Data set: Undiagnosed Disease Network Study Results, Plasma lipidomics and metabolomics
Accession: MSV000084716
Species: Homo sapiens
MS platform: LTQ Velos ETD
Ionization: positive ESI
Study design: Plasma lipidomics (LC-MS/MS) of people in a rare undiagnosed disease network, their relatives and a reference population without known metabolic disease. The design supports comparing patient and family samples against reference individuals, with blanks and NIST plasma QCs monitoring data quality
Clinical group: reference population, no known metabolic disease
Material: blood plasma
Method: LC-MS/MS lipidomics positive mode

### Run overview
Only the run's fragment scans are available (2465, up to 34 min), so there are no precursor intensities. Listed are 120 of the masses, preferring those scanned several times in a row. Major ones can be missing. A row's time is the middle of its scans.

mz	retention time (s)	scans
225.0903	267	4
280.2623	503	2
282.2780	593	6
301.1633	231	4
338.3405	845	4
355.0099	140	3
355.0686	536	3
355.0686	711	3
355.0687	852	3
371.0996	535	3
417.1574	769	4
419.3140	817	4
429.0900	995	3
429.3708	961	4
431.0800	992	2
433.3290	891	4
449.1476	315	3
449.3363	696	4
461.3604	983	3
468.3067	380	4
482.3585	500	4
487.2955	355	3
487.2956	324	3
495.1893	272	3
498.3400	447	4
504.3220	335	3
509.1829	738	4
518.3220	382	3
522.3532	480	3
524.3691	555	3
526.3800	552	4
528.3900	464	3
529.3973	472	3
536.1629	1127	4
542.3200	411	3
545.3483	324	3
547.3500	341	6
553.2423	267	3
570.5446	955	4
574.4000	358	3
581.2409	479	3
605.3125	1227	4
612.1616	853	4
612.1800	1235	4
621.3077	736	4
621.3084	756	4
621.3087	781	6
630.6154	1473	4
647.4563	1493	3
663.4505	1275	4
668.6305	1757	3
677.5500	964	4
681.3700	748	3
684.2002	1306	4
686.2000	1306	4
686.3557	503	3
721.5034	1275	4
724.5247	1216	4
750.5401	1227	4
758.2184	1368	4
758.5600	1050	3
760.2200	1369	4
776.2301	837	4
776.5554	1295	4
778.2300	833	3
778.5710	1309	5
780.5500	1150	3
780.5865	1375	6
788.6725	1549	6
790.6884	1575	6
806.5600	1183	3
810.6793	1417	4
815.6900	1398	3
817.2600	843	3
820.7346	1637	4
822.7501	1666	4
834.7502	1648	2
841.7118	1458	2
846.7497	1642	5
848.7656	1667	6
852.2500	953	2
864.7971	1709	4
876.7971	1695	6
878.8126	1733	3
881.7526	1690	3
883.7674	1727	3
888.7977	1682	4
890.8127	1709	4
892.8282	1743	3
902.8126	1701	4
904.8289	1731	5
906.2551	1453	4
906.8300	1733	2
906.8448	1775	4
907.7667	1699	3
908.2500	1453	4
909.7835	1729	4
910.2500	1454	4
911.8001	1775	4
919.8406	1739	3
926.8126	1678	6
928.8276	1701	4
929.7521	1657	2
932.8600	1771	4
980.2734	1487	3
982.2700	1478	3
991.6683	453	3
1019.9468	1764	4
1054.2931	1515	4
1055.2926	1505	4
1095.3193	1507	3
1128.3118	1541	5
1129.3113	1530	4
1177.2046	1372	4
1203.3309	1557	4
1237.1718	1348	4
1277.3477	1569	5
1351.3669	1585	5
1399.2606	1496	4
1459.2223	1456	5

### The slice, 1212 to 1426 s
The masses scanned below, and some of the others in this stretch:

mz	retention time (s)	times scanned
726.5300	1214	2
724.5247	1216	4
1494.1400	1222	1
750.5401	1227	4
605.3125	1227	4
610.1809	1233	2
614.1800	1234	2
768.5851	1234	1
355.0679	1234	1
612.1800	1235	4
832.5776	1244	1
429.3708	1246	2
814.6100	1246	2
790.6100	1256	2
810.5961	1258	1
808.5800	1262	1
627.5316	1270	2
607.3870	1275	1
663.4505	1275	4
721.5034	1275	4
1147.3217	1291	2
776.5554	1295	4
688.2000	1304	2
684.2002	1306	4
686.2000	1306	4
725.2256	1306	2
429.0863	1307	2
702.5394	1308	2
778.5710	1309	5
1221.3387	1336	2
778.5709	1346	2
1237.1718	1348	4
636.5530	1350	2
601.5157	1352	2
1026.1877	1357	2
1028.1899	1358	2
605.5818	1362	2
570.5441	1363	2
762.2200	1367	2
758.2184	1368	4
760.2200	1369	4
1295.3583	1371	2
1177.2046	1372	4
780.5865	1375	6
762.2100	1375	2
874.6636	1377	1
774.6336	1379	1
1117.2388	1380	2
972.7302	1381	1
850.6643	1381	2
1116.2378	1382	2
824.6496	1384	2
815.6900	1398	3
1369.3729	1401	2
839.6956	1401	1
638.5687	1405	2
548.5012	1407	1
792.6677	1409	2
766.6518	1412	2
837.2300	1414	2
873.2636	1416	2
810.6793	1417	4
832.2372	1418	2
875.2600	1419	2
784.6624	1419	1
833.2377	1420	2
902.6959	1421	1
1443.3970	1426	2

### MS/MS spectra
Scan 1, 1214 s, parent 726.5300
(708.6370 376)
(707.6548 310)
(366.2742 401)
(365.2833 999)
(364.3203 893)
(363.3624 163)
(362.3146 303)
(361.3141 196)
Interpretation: Tentative composition C41H75NO7P+. What was isolated is the M+2 isotope of that ion. (p = 0.53)

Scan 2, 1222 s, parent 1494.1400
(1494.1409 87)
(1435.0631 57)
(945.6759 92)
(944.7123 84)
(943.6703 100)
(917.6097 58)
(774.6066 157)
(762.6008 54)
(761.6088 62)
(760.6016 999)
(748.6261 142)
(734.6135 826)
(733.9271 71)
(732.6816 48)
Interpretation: Tentative composition C80H164N2NaO16P2+. This ion alone may not settle the call. Some main peaks are unassigned, so the spectrum may be mixed.

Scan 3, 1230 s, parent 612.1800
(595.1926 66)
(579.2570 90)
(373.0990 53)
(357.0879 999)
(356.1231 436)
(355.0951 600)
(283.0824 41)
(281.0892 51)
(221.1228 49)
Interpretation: Likely siloxane background ion. A better scan would help confirm this. (p = 0.93)

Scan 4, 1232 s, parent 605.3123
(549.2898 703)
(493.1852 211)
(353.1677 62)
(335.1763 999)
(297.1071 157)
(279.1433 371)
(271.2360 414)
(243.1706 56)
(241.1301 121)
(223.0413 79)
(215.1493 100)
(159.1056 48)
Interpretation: Likely Bis (2,4-di-tert-butylphenyl) pentaerythritol diphosphite, CC(C)(C)c1ccc(OP2OCC3(CO2)COP(Oc2ccc(C(C)(C)C)cc2C(C)(C)C)OC3)c(C(C)(C)C)c1 (C33H50O6P2, [M+H]+). A better scan would help confirm this. (p = 0.73).
Chance of each structure for C33H50O6P2 [M+H]+: Bis (2,4-di-tert-butylphenyl) pentaerythritol diphosphite, CC(C)(C)c1ccc(OP2OCC3(CO2)COP(Oc2ccc(C(C)(C)C)cc2C(C)(C)C)OC3)c(C(C)(C)C)c1 (0.73); none of these (0.27)
Peak assignments: 335.1763: C19H28O3P+; 549.2898: C30H47O5P2+ (loss of C3H4O)

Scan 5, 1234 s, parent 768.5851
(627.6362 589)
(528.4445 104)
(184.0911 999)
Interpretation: Tentative composition C44H83NO7P+. Some main peaks are unassigned, so the spectrum may be mixed.

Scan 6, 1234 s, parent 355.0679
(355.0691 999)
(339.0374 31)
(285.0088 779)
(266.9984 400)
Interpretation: Likely siloxane background ion. (p = 0.95)

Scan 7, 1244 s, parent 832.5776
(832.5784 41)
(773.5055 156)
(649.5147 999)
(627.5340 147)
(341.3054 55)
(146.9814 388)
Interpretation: Tentatively the lipid PC 38:4 (C46H84NO8P, [M+Na]+). (p = 0.50).
Peak assignments: 146.9814: C2H5NaO4P+; 341.3054: C21H41O3+; 627.5340: C41H71O4+; 773.5055: C43H75NaO8P+ (loss of C3H9N); 832.5784: precursor

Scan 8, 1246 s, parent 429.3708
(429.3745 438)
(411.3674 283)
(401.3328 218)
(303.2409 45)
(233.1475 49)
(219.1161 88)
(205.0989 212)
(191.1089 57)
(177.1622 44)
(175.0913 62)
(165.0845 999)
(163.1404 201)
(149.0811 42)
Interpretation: The ion is C29H49O2+. A better scan would help confirm this. Some main peaks are unassigned, so the spectrum may be mixed.

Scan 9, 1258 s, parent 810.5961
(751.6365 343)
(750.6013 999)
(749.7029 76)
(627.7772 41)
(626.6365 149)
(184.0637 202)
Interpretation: The ion is C46H85NO8P+.

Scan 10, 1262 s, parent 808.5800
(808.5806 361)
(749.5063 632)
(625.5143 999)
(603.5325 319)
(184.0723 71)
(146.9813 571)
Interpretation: Tentative composition C44H84NNaO8P+. (p = 0.64). Class: Glycerophospholipids.
Peak assignments: 146.9813: C2H5NaO4P+; 749.5063: C41H75NaO8P+ (loss of C3H9N); 808.5806: precursor

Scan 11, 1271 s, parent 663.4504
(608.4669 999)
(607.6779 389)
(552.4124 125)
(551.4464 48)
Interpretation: The ion is C42H64O4P+. A better scan would help confirm this. Some main peaks are unassigned, so the spectrum may be mixed.

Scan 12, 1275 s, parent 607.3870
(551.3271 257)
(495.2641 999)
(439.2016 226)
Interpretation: Likely formula C38H55O4P ([M+H]+, ion C38H56O4P+). (p = 0.88). Class: Organic phosphoric acids and derivatives.
Chance of each structure for C38H55O4P [M+H]+: CC(C)(C)c1ccc(OP(=O)(Oc2ccc(C(C)(C)C)cc2C(C)(C)C)Oc2ccc(C(C)(C)C)cc2C(C)(C)C)cc1 (in silico) (0.16); (2-tert-butylphenyl) bis(2,4-ditert-butylphenyl) phosphate, CC(C)(C)c1ccc(OP(=O)(Oc2ccccc2C(C)(C)C)Oc2ccc(C(C)(C)C)cc2C(C)(C)C)c(C(C)(C)C)c1 (0.04); none of these (0.80)
Peak assignments: 439.2016: C26H32O4P+; 495.2641: C30H40O4P+; 551.3271: C34H48O4P+ (loss of C4H8)

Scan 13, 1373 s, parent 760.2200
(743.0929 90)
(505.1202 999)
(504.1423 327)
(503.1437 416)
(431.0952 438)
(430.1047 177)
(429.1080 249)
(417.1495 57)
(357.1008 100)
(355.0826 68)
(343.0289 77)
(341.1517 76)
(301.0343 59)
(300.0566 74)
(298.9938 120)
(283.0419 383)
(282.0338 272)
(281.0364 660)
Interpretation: Likely siloxane background ion. A better scan would help confirm this. (p = 0.93)

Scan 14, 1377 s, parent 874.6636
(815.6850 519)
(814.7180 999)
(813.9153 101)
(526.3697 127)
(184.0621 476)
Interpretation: Tentative composition C52H93NO7P+. A better scan would help confirm this. Some main peaks are unassigned, so the spectrum may be mixed.

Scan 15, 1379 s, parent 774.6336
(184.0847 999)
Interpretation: Tentative composition C44H89NO7P+. (p = 0.59)

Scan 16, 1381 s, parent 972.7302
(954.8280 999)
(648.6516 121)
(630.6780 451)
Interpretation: The ion is C54H102NO13+. A better scan would help confirm this. Some main peaks are unassigned, so the spectrum may be mixed.

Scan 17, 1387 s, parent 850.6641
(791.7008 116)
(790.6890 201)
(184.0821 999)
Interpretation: Tentative composition C50H93NO7P+. A better scan would help confirm this.

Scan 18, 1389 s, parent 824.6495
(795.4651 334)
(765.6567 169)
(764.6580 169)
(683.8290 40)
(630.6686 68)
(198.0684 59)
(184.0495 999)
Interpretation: Tentative composition C48H91NO7P+. (p = 0.90) Class: Glycerophospholipids. A better scan would help confirm this.

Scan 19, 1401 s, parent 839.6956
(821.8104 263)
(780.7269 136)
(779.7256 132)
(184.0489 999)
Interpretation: Likely formula C49H95N2O6P ([M+H]+, ion C49H96N2O6P+). (p = 0.86) Class: Sphingolipids. A better scan would help confirm this.

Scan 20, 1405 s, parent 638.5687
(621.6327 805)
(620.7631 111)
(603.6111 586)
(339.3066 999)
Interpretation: Tentative composition C39H76NO5+. A better scan would help confirm this. Some main peaks are unassigned, so the spectrum may be mixed.

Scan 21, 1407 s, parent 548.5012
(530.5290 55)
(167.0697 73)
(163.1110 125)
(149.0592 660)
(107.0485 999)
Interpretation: Likely Irganox 1076, CCCCCCCCCCCCCCCCCCOC(=O)CCc1cc(C(C)(C)C)c(O)c(C(C)(C)C)c1 or a close isomer (C35H62O3, [M+NH4]+). (p = 0.80). Class: Fatty Acyls.
Peak assignments: 107.0485: C7H7O+; 149.0592: C9H9O2+; 163.1110: C11H15O+; 167.0697: C9H11O3+

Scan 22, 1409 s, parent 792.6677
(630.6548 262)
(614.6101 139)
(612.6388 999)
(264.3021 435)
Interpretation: The ion is C48H90NO7+. A better scan would help confirm this.

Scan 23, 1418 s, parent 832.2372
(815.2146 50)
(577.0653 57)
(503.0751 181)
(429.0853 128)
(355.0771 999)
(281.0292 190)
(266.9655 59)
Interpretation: Likely siloxane background ion. A better scan would help confirm this. (p = 0.93)

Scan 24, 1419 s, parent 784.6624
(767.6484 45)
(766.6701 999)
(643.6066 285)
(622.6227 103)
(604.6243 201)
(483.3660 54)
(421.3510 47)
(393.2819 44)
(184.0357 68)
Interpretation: Tentative composition C46H90NO8+. Some main peaks are unassigned, so the spectrum may be mixed.

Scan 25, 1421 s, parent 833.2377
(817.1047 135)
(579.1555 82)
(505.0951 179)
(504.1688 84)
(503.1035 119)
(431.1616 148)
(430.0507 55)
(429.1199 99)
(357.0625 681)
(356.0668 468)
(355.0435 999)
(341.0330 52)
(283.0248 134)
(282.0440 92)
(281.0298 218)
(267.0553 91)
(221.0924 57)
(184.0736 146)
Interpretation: Likely siloxane background ion. A better scan would help confirm this. (p = 0.93)

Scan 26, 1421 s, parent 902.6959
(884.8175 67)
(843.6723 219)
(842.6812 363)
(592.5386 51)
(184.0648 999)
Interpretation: Tentative composition C54H97NO7P+. A better scan would help confirm this. (p = 0.79).
Peak assignments: 592.5386: C34H75NO4P+

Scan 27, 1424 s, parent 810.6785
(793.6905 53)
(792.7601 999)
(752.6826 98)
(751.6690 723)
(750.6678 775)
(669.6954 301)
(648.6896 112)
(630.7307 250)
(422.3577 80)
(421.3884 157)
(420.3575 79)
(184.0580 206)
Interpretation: Tentative composition C48H92NO8+. A better scan would help confirm this. (p = 0.80)

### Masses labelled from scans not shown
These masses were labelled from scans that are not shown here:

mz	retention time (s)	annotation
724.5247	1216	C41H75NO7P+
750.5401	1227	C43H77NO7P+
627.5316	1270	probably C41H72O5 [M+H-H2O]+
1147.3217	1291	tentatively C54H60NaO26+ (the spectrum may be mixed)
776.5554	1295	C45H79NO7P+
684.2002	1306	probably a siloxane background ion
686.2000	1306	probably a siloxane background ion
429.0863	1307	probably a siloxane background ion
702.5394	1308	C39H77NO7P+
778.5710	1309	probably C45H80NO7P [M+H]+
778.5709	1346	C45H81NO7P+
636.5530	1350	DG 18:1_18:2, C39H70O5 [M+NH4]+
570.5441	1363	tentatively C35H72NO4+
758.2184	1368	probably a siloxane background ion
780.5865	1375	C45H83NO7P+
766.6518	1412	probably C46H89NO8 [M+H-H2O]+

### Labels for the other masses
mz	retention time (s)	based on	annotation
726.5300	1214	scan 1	perhaps an isotope peak of C41H75NO7P+
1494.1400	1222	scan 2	tentatively C80H164N2NaO16P2+ (the spectrum may be mixed)
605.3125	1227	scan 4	likely Bis (2,4-di-tert-butylphenyl) pentaerythritol diphosphite, C33H50O6P2 [M+H]+, usually a lab contaminant
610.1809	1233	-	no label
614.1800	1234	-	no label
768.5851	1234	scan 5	tentatively C44H83NO7P+ (the spectrum may be mixed)
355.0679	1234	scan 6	probably a siloxane background ion
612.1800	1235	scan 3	probably a siloxane background ion
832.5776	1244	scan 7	tentatively PC 38:4, C46H84NO8P [M+Na]+
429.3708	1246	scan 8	probably C29H49O2+ (the spectrum may be mixed)
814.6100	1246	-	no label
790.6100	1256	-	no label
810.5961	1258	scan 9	probably C46H85NO8P+
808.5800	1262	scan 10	tentatively C44H84NNaO8P+
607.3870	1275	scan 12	probably C38H55O4P [M+H]+
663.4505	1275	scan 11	probably C42H64O4P+ (the spectrum may be mixed)
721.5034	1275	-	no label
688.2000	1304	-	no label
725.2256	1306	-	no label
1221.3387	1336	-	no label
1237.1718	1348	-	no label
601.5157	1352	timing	probably [M+H-H2O]+ of the molecule that gives 636.5530 (DG 18:1_18:2)
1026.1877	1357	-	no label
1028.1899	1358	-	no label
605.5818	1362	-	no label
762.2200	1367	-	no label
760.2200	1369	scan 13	probably a siloxane background ion
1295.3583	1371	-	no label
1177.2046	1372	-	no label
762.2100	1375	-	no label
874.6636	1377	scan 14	tentatively C52H93NO7P+ (the spectrum may be mixed)
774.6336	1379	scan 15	tentatively C44H89NO7P+
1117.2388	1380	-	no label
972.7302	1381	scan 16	probably C54H102NO13+ (the spectrum may be mixed)
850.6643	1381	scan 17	tentatively C50H93NO7P+
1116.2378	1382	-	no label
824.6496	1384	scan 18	tentatively C48H91NO7P+
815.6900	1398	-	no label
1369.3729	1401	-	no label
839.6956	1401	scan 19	probably C49H95N2O6P [M+H]+
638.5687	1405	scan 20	tentatively C39H76NO5+ (the spectrum may be mixed)
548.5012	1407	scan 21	likely Irganox 1076 or an isomer, C35H62O3 [M+NH4]+, usually a lab contaminant
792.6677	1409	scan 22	probably C48H90NO7+
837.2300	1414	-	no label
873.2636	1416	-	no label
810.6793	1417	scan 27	tentatively C48H92NO8+
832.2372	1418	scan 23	probably a siloxane background ion
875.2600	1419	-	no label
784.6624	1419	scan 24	tentatively C46H90NO8+ (the spectrum may be mixed)
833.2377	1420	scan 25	probably a siloxane background ion
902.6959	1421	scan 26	tentatively C54H97NO7P+
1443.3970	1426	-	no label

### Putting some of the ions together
- At 1350 s, 2 masses probably come from one molecule, DG 18:1_18:2 (C39H70O5): 636.5530 [M+NH4]+ and 601.5157 [M+H-H2O]+.